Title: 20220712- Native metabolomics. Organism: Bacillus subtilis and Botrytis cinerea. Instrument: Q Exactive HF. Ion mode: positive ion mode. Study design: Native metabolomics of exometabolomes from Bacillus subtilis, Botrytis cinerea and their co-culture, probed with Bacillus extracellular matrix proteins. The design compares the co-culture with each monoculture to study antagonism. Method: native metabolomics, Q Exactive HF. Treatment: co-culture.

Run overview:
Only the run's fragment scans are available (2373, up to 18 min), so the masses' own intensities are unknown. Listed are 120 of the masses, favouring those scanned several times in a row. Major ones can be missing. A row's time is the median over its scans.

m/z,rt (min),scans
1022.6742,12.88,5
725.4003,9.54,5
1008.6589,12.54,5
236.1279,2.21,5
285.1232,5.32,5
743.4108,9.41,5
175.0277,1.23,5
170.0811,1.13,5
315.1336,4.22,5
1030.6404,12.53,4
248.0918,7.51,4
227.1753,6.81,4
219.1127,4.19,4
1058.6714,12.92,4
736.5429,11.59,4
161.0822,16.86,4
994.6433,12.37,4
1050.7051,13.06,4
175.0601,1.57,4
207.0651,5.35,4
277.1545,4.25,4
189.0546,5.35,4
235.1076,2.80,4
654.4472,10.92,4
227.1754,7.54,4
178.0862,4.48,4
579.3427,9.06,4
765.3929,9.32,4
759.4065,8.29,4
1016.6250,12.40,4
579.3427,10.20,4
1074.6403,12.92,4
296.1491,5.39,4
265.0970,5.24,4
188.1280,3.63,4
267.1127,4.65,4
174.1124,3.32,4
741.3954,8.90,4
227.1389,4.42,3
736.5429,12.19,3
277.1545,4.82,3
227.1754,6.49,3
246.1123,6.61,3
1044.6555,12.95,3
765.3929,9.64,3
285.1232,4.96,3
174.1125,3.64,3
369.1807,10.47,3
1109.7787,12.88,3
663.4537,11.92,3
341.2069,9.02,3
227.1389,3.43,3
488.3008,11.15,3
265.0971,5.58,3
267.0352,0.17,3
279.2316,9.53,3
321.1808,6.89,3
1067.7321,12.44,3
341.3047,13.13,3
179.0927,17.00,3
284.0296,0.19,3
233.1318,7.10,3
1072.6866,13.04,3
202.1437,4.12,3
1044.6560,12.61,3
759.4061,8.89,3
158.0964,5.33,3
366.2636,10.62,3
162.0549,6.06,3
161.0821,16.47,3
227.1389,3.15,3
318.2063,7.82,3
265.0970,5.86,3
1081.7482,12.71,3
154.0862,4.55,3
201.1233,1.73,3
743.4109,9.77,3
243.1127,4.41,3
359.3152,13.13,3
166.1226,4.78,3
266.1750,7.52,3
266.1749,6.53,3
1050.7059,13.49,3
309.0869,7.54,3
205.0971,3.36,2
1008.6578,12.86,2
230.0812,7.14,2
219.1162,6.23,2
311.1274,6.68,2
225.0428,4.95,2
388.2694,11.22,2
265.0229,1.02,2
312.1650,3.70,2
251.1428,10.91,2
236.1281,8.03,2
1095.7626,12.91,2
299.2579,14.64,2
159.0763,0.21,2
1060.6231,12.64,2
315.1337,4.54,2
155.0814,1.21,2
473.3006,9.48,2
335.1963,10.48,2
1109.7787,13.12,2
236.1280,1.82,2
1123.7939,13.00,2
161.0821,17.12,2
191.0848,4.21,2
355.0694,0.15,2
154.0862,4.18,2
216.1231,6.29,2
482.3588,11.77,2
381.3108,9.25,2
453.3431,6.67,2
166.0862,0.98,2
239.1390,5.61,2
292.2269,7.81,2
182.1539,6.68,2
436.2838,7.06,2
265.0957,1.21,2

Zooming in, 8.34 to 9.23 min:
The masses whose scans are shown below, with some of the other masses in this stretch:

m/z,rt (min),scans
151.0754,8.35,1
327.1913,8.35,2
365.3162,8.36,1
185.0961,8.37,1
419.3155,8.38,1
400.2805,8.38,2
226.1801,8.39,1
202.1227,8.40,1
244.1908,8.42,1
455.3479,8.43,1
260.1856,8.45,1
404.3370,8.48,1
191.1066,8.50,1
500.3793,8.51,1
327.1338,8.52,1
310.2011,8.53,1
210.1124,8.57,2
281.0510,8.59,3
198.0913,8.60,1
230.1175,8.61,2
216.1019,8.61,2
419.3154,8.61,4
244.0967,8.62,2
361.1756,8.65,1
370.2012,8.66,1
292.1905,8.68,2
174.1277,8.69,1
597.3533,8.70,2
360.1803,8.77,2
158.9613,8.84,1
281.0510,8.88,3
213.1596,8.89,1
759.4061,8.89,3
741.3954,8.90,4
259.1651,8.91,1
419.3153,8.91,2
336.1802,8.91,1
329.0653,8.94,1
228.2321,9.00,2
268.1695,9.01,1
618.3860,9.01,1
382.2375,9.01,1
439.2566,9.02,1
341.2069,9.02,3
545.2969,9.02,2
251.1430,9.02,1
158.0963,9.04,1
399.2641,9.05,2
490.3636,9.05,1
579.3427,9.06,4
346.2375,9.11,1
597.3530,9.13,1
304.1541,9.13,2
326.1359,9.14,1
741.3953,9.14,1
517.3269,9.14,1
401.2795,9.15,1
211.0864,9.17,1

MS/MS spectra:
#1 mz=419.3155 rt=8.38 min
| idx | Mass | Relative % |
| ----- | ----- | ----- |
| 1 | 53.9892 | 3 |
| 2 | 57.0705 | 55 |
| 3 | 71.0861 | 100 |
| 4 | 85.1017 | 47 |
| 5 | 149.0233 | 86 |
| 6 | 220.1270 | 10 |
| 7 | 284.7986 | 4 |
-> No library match. No formula scored well. Small ions: 149.0233 C8H5O3+, 85.1017 C6H13+, 71.0861 C5H11+.

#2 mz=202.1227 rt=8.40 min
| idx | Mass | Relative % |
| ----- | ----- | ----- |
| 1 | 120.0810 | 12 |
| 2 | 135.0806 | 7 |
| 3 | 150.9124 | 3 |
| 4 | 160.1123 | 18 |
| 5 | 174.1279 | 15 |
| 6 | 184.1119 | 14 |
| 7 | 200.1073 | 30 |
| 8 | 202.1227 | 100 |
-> Ion formula C13H16NO+; adduct and structure open. Confidence 0.99.
Assigned peaks: 120.0810: C8H10N+ | 135.0806: C9H11O+ | 160.1123: C11H14N+ | 174.1279: C12H16N+ | 184.1119: C13H14N+ | 202.1227: precursor

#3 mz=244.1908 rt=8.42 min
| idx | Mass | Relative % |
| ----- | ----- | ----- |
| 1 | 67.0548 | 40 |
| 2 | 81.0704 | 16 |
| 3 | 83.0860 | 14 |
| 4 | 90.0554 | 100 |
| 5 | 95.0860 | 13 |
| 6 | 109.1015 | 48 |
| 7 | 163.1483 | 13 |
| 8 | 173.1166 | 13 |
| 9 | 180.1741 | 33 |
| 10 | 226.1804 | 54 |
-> A weak lead: FA 10:0 amide of alanine, C13H25NO3, [M+H]+. Confidence 0.53.
Assigned peaks: 67.0548: C5H7+ | 81.0704: C6H9+ | 83.0860: C6H11+ | 90.0554: C3H8NO2+ | 95.0860: C7H11+ | 109.1015: C8H13+ | 163.1483: C12H19+ | 180.1741: C12H22N+ | 226.1804: C13H24NO2+

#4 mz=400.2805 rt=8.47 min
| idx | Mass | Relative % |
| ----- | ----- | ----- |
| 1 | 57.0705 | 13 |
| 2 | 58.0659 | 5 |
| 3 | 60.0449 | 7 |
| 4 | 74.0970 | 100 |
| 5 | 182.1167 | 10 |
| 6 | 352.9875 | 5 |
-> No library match. Ranked ion formulas (unconfirmed): C20H38N3O5+, score 0.15. Small ions: 74.0970 C4H12N+, 60.0449 C2H6NO+.

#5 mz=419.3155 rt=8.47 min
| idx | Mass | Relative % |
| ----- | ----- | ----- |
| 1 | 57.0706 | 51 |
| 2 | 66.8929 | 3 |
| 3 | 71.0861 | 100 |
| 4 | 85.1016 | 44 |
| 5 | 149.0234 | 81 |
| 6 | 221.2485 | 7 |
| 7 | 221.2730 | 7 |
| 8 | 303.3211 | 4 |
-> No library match. No formula scored well. Small ions: 85.1016 C6H13+, 71.0861 C5H11+.

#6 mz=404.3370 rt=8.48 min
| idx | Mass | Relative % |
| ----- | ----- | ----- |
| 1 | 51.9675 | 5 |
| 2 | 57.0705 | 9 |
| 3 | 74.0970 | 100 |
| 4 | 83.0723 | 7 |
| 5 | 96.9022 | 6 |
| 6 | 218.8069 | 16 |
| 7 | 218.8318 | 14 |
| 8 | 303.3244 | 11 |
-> Best ion formula, uncertain: C22H46NO5+. Confidence 0.51.
Assigned peaks: 57.0705: C4H9+ | 74.0970: C4H12N+
Candidates for C22H42O5 [M+NH4]+, with the chance of each: dodecyl 2-[2-(2-methylpentoxy)-2-oxoethoxy]acetate, CCCCCCCCCCCCOC(=O)COCC(=O)OCC(C)CCC: 0.12 | something else: 0.88

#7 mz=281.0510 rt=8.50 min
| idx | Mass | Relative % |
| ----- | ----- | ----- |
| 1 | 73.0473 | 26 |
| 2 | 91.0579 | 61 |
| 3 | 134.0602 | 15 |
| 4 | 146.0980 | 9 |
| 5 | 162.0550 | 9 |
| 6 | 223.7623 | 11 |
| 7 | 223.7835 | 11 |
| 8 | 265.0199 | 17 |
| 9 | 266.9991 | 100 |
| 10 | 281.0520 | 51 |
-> Likely siloxane background ion. Confidence 0.95.

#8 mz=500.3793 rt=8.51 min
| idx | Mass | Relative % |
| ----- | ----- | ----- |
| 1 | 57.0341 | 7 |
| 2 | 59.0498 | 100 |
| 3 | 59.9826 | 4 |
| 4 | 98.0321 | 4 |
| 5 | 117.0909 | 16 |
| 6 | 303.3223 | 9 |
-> [M+NH4]+ of C24H50O9, probably PPG (8), CC(O)COC(C)COC(C)COC(C)COC(C)COC(C)COC(C)COC(C)CO. Confidence 0.70.
Assigned peaks: 57.0341: C3H5O+ | 59.0498: C3H7O+ | 117.0909: C6H13O2+
Candidates for C24H50O9 [M+NH4]+, with the chance of each: PPG (8), CC(O)COC(C)COC(C)COC(C)COC(C)COC(C)COC(C)COC(C)CO: 0.70 | CC(O)COC(C)COC(C)COC(C)COCC(C)OCC(C)OCC(C)OCC(C)O: 0.06 | something else: 0.24

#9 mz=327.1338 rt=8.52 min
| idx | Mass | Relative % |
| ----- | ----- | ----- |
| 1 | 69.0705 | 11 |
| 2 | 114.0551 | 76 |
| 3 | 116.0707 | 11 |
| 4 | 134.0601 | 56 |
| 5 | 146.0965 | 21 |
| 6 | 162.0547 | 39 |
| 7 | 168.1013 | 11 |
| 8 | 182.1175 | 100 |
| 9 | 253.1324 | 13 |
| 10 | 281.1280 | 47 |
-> C18H19N2O4+; most likely C18H18N2O4 as [M+H]+. No structure assigned. Confidence 0.86. Class: Carboxylic acids and derivatives.
Assigned peaks: 69.0705: C5H9+ | 114.0551: C5H8NO2+ | 116.0707: C5H10NO2+ | 134.0601: C8H8NO+ | 146.0965: C10H12N+ | 162.0547: C9H8NO2+ | 168.1013: C9H14NO2+

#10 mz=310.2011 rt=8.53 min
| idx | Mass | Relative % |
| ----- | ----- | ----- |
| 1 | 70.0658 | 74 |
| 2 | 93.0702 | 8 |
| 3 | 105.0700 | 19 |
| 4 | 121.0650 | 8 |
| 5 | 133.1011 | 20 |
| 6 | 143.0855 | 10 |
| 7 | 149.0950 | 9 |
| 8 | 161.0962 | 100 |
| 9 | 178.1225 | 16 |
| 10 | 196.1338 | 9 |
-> C17H28NO4+; most likely C17H27NO4 as [M+H]+. No structure assigned. Confidence 0.74.
Assigned peaks: 70.0658: C4H8N+ | 93.0702: C7H9+ | 105.0700: C8H9+ | 121.0650: C8H9O+ | 133.1011: C10H13+ | 143.0855: C11H11+ | 161.0962: C11H13O+ | 178.1225: C11H16NO+ | 196.1338: C11H18NO2+

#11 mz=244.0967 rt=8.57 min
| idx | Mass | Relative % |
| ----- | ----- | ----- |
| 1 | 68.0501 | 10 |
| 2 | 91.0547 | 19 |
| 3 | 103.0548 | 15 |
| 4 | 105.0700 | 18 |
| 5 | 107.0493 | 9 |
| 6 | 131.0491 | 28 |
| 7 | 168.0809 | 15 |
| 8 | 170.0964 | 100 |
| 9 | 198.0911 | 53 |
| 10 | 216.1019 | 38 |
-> [M+H]+ of C14H13NO3, probably 2-(2-formylpyrrol-1-yl)-3-phenylpropanoic acid, O=Cc1cccn1C(Cc1ccccc1)C(=O)O. Confidence 0.71.
Assigned peaks: 68.0501: C4H6N+ | 91.0547: C7H7+ benzyl/tropylium | 103.0548: C8H7+ | 105.0700: C8H9+ | 107.0493: C7H7O+ | 131.0491: C9H7O+ | 168.0809: C12H10N+ | 170.0964: C12H12N+ | 198.0911: C13H12NO+ | 216.1019: C13H14NO2+
Candidates for C14H13NO3 [M+H]+, with the chance of each: 2-(2-formylpyrrol-1-yl)-3-phenylpropanoic acid, O=Cc1cccn1C(Cc1ccccc1)C(=O)O: 0.71 | O=C(O)C1=CCC2C(Cc3ccccc3)C(=O)N12: 0.04 | something else: 0.25

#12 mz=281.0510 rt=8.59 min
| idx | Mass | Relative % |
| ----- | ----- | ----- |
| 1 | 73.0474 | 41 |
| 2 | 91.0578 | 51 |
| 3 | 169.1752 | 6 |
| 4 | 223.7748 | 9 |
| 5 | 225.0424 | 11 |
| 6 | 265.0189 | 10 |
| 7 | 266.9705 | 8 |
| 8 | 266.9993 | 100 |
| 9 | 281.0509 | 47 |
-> Likely siloxane background ion. Confidence 0.95.

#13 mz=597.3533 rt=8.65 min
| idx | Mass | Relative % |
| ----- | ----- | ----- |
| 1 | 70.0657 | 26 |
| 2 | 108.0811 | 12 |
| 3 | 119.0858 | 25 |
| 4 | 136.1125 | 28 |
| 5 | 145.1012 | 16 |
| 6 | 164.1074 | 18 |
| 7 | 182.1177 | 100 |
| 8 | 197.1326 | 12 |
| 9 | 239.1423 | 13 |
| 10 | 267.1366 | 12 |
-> Best ion formula, uncertain: C34H49N2O7+. Confidence 0.63.
Assigned peaks: 70.0657: C4H8N+ | 108.0811: C7H10N+ | 119.0858: C9H11+ | 136.1125: C9H14N+ | 145.1012: C11H13+ | 164.1074: C10H14NO+ | 182.1177: C10H16NO2+ | 197.1326: C15H17+

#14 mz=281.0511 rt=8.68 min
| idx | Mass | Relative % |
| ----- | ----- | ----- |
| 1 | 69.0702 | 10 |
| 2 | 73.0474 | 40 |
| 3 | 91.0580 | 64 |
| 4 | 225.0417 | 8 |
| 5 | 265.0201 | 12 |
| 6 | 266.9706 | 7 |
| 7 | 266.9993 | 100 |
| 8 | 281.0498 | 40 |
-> Likely siloxane background ion. Confidence 0.95.

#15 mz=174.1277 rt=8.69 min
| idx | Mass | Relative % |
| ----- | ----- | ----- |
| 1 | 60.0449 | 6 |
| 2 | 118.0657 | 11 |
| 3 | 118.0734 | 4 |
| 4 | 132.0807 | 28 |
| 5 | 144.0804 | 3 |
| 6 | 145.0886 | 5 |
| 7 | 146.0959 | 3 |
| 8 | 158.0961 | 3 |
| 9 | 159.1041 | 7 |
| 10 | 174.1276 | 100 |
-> [M+H]+ of C12H15N; probably 2,2,4-Trimethyl-1,2-dihydroquinoline, CC1=CC(C)(C)Nc2ccccc21 or a near isomer. Confidence 0.71. Class: Quinolines and derivatives.
Assigned peaks: 118.0657: C8H8N+ | 132.0807: C9H10N+ | 144.0804: C10H10N+ | 145.0886: C10H11N+• | 146.0959: C10H12N+ | 158.0961: C11H12N+ | 159.1041: C11H13N+• | 174.1276: precursor
Candidates for C12H15N [M+H]+, with the chance of each: 2,2,4-Trimethyl-1,2-dihydroquinoline, CC1=CC(C)(C)Nc2ccccc21: 0.42 | something else: 0.58

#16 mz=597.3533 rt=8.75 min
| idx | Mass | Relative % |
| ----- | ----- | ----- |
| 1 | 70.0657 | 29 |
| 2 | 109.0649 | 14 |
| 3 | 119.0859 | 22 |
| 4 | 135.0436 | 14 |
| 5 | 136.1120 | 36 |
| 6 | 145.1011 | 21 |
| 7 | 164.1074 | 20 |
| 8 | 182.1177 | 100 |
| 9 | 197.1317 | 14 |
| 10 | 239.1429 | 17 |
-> Best ion formula, uncertain: C34H49N2O7+. Confidence 0.63.
Assigned peaks: 70.0657: C4H8N+ | 109.0649: C7H9O+ | 119.0859: C9H11+ | 135.0436: C8H7O2+ | 136.1120: C9H14N+ | 145.1011: C11H13+ | 164.1074: C10H14NO+ | 182.1177: C10H16NO2+ | 239.1429: C17H19O+

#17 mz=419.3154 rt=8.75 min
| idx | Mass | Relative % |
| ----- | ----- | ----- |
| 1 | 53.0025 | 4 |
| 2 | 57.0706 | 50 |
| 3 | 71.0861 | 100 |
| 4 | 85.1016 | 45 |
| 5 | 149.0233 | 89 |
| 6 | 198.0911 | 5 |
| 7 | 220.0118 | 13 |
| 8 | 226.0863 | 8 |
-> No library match. No formula scored well. Small ions: 149.0233 C8H5O3+, 85.1016 C6H13+, 71.0861 C5H11+.

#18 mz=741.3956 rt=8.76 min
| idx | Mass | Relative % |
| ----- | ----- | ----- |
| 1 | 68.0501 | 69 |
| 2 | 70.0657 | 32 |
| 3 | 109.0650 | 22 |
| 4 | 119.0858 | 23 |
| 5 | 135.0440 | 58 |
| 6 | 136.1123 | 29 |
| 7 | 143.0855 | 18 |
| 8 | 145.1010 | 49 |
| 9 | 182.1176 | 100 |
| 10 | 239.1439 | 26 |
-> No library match. No formula scored well. Small ions: 145.1010 C11H13+, 143.0855 C11H11+, 136.1123 C9H14N+, 119.0858 C9H11+, 109.0650 C7H9O+, 70.0657 C4H8N+, 68.0501 C4H6N+.

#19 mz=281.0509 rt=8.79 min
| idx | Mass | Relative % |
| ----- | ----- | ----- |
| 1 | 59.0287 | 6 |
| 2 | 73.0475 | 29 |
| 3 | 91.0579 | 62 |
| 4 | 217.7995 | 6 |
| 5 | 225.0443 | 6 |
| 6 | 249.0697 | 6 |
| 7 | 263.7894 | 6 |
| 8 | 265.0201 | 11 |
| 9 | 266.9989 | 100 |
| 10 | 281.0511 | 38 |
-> Likely siloxane background ion. Confidence 0.95.

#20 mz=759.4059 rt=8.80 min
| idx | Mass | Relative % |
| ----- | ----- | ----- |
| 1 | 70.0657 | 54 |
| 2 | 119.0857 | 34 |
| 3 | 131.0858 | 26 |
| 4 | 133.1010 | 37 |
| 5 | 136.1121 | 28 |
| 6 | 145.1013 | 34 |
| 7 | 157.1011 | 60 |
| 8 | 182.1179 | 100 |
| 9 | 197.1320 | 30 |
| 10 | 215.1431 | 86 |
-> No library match. No formula scored well. Small ions: 157.1011 C12H13+, 145.1013 C11H13+, 136.1121 C9H14N+, 133.1010 C10H13+, 131.0858 C10H11+, 119.0857 C9H11+, 70.0657 C4H8N+.

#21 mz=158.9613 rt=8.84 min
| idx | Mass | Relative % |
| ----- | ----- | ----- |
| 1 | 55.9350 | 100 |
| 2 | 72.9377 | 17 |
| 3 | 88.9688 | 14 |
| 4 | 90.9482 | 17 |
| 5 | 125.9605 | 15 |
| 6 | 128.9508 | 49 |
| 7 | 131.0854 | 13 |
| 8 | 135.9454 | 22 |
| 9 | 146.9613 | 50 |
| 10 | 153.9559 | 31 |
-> Likely salt cluster ion. Confidence 0.80.

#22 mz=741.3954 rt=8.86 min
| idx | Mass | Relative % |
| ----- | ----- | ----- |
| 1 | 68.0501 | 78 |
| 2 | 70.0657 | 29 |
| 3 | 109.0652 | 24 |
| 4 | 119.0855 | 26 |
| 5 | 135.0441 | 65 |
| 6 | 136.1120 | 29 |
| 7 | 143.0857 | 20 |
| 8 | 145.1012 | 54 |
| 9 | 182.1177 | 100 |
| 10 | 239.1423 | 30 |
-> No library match. No formula scored well. Small ions: 145.1012 C11H13+, 143.0857 C11H11+, 136.1120 C9H14N+, 119.0855 C9H11+, 109.0652 C7H9O+, 70.0657 C4H8N+, 68.0501 C4H6N+.

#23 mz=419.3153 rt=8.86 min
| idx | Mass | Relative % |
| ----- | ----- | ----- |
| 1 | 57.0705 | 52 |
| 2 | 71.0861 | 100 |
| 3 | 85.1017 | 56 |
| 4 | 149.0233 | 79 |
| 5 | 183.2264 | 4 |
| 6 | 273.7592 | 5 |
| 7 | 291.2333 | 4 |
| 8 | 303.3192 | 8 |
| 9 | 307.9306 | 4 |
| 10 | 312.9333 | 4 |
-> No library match. Ranked ion formulas (unconfirmed): C26H43O4+, score 0.84. Top candidate: [M+H]+ of C26H42O4. Under C26H43O4+: assigned product ions: 291.2333 C19H31O2+, 149.0233 C8H5O3+, 85.1017 C6H13+, 71.0861 C5H11+, 57.0705 C4H9+.

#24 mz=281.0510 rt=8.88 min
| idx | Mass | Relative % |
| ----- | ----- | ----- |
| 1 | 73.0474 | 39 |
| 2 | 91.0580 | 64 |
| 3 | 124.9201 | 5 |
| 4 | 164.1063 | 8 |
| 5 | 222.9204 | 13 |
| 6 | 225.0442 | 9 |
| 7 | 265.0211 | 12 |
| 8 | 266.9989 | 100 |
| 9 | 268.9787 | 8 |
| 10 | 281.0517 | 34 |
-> Likely siloxane background ion. Confidence 0.95.

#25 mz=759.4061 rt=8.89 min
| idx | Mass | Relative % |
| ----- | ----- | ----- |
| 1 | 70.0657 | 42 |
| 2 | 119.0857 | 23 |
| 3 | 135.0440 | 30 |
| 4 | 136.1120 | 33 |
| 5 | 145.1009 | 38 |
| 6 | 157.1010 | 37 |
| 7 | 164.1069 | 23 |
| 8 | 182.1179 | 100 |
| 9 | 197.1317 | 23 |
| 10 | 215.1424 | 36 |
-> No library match. No formula scored well. Small ions: 164.1069 C10H14NO+, 136.1120 C9H14N+, 119.0857 C9H11+, 70.0657 C4H8N+.

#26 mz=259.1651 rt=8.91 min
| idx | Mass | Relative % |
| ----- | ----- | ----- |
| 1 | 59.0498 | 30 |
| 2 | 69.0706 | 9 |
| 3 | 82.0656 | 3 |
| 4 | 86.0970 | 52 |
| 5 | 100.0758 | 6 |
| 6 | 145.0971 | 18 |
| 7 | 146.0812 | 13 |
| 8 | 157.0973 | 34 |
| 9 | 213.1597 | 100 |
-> Tentatively CC(C)CC(=NO)C(=O)NC(CC(C)C)C(=O)O or a related isomer (C12H22N2O4, [M+H]+). Confidence 0.59.
Assigned peaks: 59.0498: C3H7O+ | 69.0706: C5H9+ | 86.0970: C5H12N+ | 100.0758: C5H10NO+ | 145.0971: C6H13N2O2+ | 146.0812: C6H12NO3+ | 157.0973: C7H13N2O2+ | 213.1597: C11H21N2O2+

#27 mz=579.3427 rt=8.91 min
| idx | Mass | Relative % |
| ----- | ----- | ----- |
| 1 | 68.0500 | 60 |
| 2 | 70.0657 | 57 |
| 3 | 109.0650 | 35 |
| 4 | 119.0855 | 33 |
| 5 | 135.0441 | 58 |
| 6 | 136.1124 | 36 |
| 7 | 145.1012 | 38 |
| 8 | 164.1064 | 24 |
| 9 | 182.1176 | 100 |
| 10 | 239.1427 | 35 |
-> Best ion formula, uncertain: C34H47N2O6+. Confidence 0.81.
Assigned peaks: 68.0500: C4H6N+ | 70.0657: C4H8N+ | 109.0650: C7H9O+ | 119.0855: C9H11+ | 135.0441: C8H7O2+ | 136.1124: C9H14N+ | 145.1012: C11H13+ | 164.1064: C10H14NO+ | 182.1176: C10H16NO2+ | 239.1427: C17H19O+

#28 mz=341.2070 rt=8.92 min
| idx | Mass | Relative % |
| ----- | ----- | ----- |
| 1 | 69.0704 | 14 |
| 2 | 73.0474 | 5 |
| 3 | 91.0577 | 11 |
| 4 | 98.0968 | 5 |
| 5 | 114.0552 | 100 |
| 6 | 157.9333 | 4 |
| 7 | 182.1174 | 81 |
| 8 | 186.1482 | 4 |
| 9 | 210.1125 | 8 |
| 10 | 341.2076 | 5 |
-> C17H29N2O5+; most likely C17H28N2O5 as [M+H]+. No structure assigned. Confidence 0.87. Class: Carboxylic acids and derivatives.
Assigned peaks: 69.0704: C5H9+ | 98.0968: C6H12N+ | 114.0552: C5H8NO2+ | 182.1174: C10H16NO2+ | 210.1125: C11H16NO3+ | 341.2076: precursor

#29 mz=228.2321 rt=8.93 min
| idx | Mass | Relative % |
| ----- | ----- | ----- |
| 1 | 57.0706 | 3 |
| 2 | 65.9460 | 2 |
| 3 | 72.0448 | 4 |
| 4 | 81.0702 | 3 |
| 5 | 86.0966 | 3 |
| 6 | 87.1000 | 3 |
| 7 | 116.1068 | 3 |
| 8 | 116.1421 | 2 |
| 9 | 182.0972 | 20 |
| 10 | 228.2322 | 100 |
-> C14H30NO+; most likely C14H29NO as [M+H]+. No structure assigned.

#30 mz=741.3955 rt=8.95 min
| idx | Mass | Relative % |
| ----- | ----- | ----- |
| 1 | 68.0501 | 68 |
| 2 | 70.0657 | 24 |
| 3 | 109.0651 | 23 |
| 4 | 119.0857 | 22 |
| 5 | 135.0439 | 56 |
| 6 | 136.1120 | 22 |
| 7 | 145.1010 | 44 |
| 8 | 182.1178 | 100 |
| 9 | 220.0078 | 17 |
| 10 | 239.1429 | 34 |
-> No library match. No formula scored well. Small ions: 145.1010 C11H13+, 136.1120 C9H14N+, 119.0857 C9H11+, 109.0651 C7H9O+, 70.0657 C4H8N+, 68.0501 C4H6N+.

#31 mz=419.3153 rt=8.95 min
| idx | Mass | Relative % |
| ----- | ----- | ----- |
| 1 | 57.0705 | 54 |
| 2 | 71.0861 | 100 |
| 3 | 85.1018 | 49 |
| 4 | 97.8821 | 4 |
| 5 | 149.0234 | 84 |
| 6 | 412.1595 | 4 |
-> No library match. No formula scored well. Small ions: 85.1018 C6H13+, 71.0861 C5H11+.

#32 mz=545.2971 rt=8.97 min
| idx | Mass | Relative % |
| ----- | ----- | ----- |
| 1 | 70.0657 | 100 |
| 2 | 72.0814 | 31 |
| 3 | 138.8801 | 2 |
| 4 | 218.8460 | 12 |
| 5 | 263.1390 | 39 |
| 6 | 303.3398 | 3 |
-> C28H41N4O7+; most likely C28H40N4O7 as [M+H]+. No structure assigned. Confidence 0.86.
Assigned peaks: 70.0657: C4H8N+ | 72.0814: C4H10N+ | 263.1390: C14H19N2O3+

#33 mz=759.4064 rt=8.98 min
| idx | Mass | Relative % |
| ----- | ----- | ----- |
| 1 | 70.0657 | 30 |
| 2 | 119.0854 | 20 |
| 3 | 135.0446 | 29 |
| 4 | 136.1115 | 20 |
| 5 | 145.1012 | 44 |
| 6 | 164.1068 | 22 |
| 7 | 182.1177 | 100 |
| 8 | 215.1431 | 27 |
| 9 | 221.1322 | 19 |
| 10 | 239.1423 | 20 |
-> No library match. No formula scored well. Small ions: 145.1012 C11H13+, 119.0854 C9H11+, 70.0657 C4H8N+.

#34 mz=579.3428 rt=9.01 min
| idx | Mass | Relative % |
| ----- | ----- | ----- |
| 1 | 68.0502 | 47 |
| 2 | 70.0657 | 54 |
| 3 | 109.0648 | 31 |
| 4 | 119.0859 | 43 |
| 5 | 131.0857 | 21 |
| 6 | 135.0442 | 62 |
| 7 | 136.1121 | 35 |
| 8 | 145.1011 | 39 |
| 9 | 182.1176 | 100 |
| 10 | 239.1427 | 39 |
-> Best ion formula, uncertain: C34H47N2O6+. Confidence 0.81.
Assigned peaks: 68.0502: C4H6N+ | 70.0657: C4H8N+ | 109.0648: C7H9O+ | 119.0859: C9H11+ | 131.0857: C10H11+ | 135.0442: C8H7O2+ | 136.1121: C9H14N+ | 145.1011: C11H13+ | 182.1176: C10H16NO2+ | 239.1427: C17H19O+

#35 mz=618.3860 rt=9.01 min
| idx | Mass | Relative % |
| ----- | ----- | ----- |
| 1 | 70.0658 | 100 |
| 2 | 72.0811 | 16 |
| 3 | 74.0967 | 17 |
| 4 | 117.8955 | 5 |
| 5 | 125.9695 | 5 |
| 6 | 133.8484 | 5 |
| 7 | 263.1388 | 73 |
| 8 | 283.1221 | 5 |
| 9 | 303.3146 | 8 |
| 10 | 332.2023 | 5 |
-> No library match. No formula scored well. Small ions: 74.0967 C4H12N+, 72.0811 C4H10N+, 70.0658 C4H8N+.

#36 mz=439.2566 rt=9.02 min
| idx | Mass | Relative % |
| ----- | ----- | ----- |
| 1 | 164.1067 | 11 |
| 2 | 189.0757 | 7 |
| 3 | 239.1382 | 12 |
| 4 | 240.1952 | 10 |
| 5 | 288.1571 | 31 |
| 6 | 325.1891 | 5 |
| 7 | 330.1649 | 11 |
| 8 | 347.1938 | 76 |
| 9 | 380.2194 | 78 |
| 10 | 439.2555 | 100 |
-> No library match. No formula scored well.

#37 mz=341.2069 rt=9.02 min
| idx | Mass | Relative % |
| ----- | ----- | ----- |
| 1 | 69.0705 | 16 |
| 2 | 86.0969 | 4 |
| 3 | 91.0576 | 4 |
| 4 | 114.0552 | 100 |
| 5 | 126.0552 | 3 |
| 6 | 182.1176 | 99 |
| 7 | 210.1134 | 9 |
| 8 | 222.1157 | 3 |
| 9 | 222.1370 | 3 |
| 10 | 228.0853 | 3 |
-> C17H29N2O5+; most likely C17H28N2O5 as [M+H]+. No structure assigned. Confidence 0.89.
Assigned peaks: 69.0705: C5H9+ | 86.0969: C5H12N+ | 114.0552: C5H8NO2+ | 182.1176: C10H16NO2+ | 210.1134: C11H16NO3+

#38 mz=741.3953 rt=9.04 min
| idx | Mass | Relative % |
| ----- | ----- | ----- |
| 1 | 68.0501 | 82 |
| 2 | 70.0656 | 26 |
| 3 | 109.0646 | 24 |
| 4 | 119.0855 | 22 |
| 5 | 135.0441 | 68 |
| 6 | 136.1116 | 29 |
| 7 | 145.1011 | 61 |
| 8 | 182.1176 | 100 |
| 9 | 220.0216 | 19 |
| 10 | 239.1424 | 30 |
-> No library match. No formula scored well. Small ions: 145.1011 C11H13+, 119.0855 C9H11+, 109.0646 C7H9O+, 70.0656 C4H8N+, 68.0501 C4H6N+.

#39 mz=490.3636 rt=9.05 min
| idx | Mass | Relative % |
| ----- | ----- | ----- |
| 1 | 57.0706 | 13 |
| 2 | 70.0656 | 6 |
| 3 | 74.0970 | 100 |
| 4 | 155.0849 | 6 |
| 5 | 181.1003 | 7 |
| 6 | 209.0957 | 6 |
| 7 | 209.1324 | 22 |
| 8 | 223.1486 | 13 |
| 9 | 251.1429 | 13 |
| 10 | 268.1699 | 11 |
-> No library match. Ranked ion formulas (unconfirmed): C28H48N3O4+, score 0.36. Small ions: 74.0970 C4H12N+, 70.0656 C4H8N+.

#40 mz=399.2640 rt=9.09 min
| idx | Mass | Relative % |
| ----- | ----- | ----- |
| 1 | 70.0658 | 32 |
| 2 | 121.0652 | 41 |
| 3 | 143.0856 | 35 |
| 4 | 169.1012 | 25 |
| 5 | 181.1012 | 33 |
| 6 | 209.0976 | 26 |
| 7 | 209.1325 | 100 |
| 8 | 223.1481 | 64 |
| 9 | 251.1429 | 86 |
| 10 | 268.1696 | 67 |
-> Best ion formula, uncertain: C24H35N2O3+. This ion alone may not settle the call. Confidence 0.82.
Assigned peaks: 70.0658: C4H8N+ | 121.0652: C8H9O+ | 143.0856: C11H11+ | 169.1012: C13H13+ | 181.1012: C14H13+ | 209.1325: C16H17+ | 223.1481: C17H19+ | 251.1429: C18H19O+ | 268.1696: C18H22NO+

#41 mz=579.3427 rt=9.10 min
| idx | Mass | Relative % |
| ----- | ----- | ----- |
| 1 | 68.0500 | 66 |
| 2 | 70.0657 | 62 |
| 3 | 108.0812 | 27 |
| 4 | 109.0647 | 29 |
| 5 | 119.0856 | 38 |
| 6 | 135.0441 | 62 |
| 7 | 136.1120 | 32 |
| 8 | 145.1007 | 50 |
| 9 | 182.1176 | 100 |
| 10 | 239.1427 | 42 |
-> Best ion formula, uncertain: C34H47N2O6+. Confidence 0.81.
Assigned peaks: 68.0500: C4H6N+ | 70.0657: C4H8N+ | 108.0812: C7H10N+ | 109.0647: C7H9O+ | 119.0856: C9H11+ | 135.0441: C8H7O2+ | 136.1120: C9H14N+ | 145.1007: C11H13+ | 182.1176: C10H16NO2+ | 239.1427: C17H19O+

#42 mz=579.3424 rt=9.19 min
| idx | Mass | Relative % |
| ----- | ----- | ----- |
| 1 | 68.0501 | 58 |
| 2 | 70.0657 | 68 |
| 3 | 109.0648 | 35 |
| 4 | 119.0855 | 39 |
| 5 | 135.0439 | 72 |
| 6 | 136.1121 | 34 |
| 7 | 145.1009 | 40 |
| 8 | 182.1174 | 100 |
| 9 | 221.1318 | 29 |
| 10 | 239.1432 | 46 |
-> Best ion formula, uncertain: C34H47N2O6+. Confidence 0.81.
Assigned peaks: 68.0501: C4H6N+ | 70.0657: C4H8N+ | 109.0648: C7H9O+ | 119.0855: C9H11+ | 135.0439: C8H7O2+ | 136.1121: C9H14N+ | 145.1009: C11H13+ | 182.1174: C10H16NO2+ | 239.1432: C17H19O+

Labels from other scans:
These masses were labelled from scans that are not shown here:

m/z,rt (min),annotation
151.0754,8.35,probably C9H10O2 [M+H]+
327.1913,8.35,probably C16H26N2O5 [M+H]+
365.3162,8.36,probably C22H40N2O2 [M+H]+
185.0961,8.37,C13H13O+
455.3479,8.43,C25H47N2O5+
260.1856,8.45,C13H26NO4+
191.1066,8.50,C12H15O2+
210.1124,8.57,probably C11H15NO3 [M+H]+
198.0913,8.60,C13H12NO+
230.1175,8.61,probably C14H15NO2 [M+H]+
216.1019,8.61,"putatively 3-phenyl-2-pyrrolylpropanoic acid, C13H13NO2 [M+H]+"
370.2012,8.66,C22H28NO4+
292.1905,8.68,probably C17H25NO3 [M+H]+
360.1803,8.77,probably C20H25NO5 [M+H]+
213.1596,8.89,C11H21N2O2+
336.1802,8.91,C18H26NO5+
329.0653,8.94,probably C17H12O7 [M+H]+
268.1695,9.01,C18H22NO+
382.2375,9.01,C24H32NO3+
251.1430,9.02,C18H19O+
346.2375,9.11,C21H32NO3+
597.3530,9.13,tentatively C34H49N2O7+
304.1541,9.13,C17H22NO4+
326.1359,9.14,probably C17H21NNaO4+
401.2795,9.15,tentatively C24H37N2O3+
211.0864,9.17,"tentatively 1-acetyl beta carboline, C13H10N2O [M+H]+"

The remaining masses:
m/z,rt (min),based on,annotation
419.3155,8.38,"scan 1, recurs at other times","unknown (perhaps background, or a peak's tail)"
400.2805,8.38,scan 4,unknown
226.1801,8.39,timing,probably [M+H-H2O]+ of the molecule that gives 244.1908 (tentatively FA 10:0 amide of alanine)
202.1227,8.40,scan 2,C13H16NO+
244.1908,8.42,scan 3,"tentatively FA 10:0 amide of alanine, C13H25NO3 [M+H]+"
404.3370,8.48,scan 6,tentatively C22H46NO5+
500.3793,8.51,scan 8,"likely PPG (8), C24H50O9 [M+NH4]+, usually a lab contaminant"
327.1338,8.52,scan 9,probably C18H18N2O4 [M+H]+
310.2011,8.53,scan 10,probably C17H27NO4 [M+H]+
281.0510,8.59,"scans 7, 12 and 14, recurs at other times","probably a siloxane background ion (perhaps background, or a peak's tail)"
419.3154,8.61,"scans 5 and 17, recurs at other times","unknown (perhaps background, or a peak's tail)"
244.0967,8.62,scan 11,"likely 2-(2-formylpyrrol-1-yl)-3-phenylpropanoic acid, C14H13NO3 [M+H]+"
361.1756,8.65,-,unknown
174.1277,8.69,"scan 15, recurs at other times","likely 2,2,4-Trimethyl-1,2-dihydroquinoline or an isomer, C12H15N [M+H]+, usually a lab contaminant (perhaps background, or a peak's tail)"
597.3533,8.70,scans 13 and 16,tentatively C34H49N2O7+
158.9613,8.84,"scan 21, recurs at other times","probably a salt cluster ion (perhaps background, or a peak's tail)"
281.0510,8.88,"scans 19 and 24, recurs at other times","probably a siloxane background ion (perhaps background, or a peak's tail)"
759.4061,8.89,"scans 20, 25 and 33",unknown
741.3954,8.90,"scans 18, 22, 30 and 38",unknown
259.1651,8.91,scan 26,"tentatively CC(C)CC(=NO)C(=O)NC(CC(C)C)C(=O)O or an isomer, C12H22N2O4 [M+H]+"
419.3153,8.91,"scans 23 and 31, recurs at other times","unknown (perhaps background, or a peak's tail)"
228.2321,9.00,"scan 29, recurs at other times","probably C14H29NO [M+H]+ (perhaps background, or a peak's tail)"
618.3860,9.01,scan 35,unknown
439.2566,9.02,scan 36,unknown
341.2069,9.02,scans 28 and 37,probably C17H28N2O5 [M+H]+
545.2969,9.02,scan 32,probably C28H40N4O7 [M+H]+
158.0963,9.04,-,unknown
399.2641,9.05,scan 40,tentatively C24H35N2O3+
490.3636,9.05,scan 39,unknown
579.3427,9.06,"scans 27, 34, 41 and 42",tentatively C34H47N2O6+
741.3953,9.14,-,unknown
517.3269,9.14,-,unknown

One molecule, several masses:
- At 8.42 min, 2 masses probably come from one molecule, tentatively FA 10:0 amide of alanine (C13H25NO3): 244.1908 [M+H]+ and 226.1801 [M+H-H2O]+.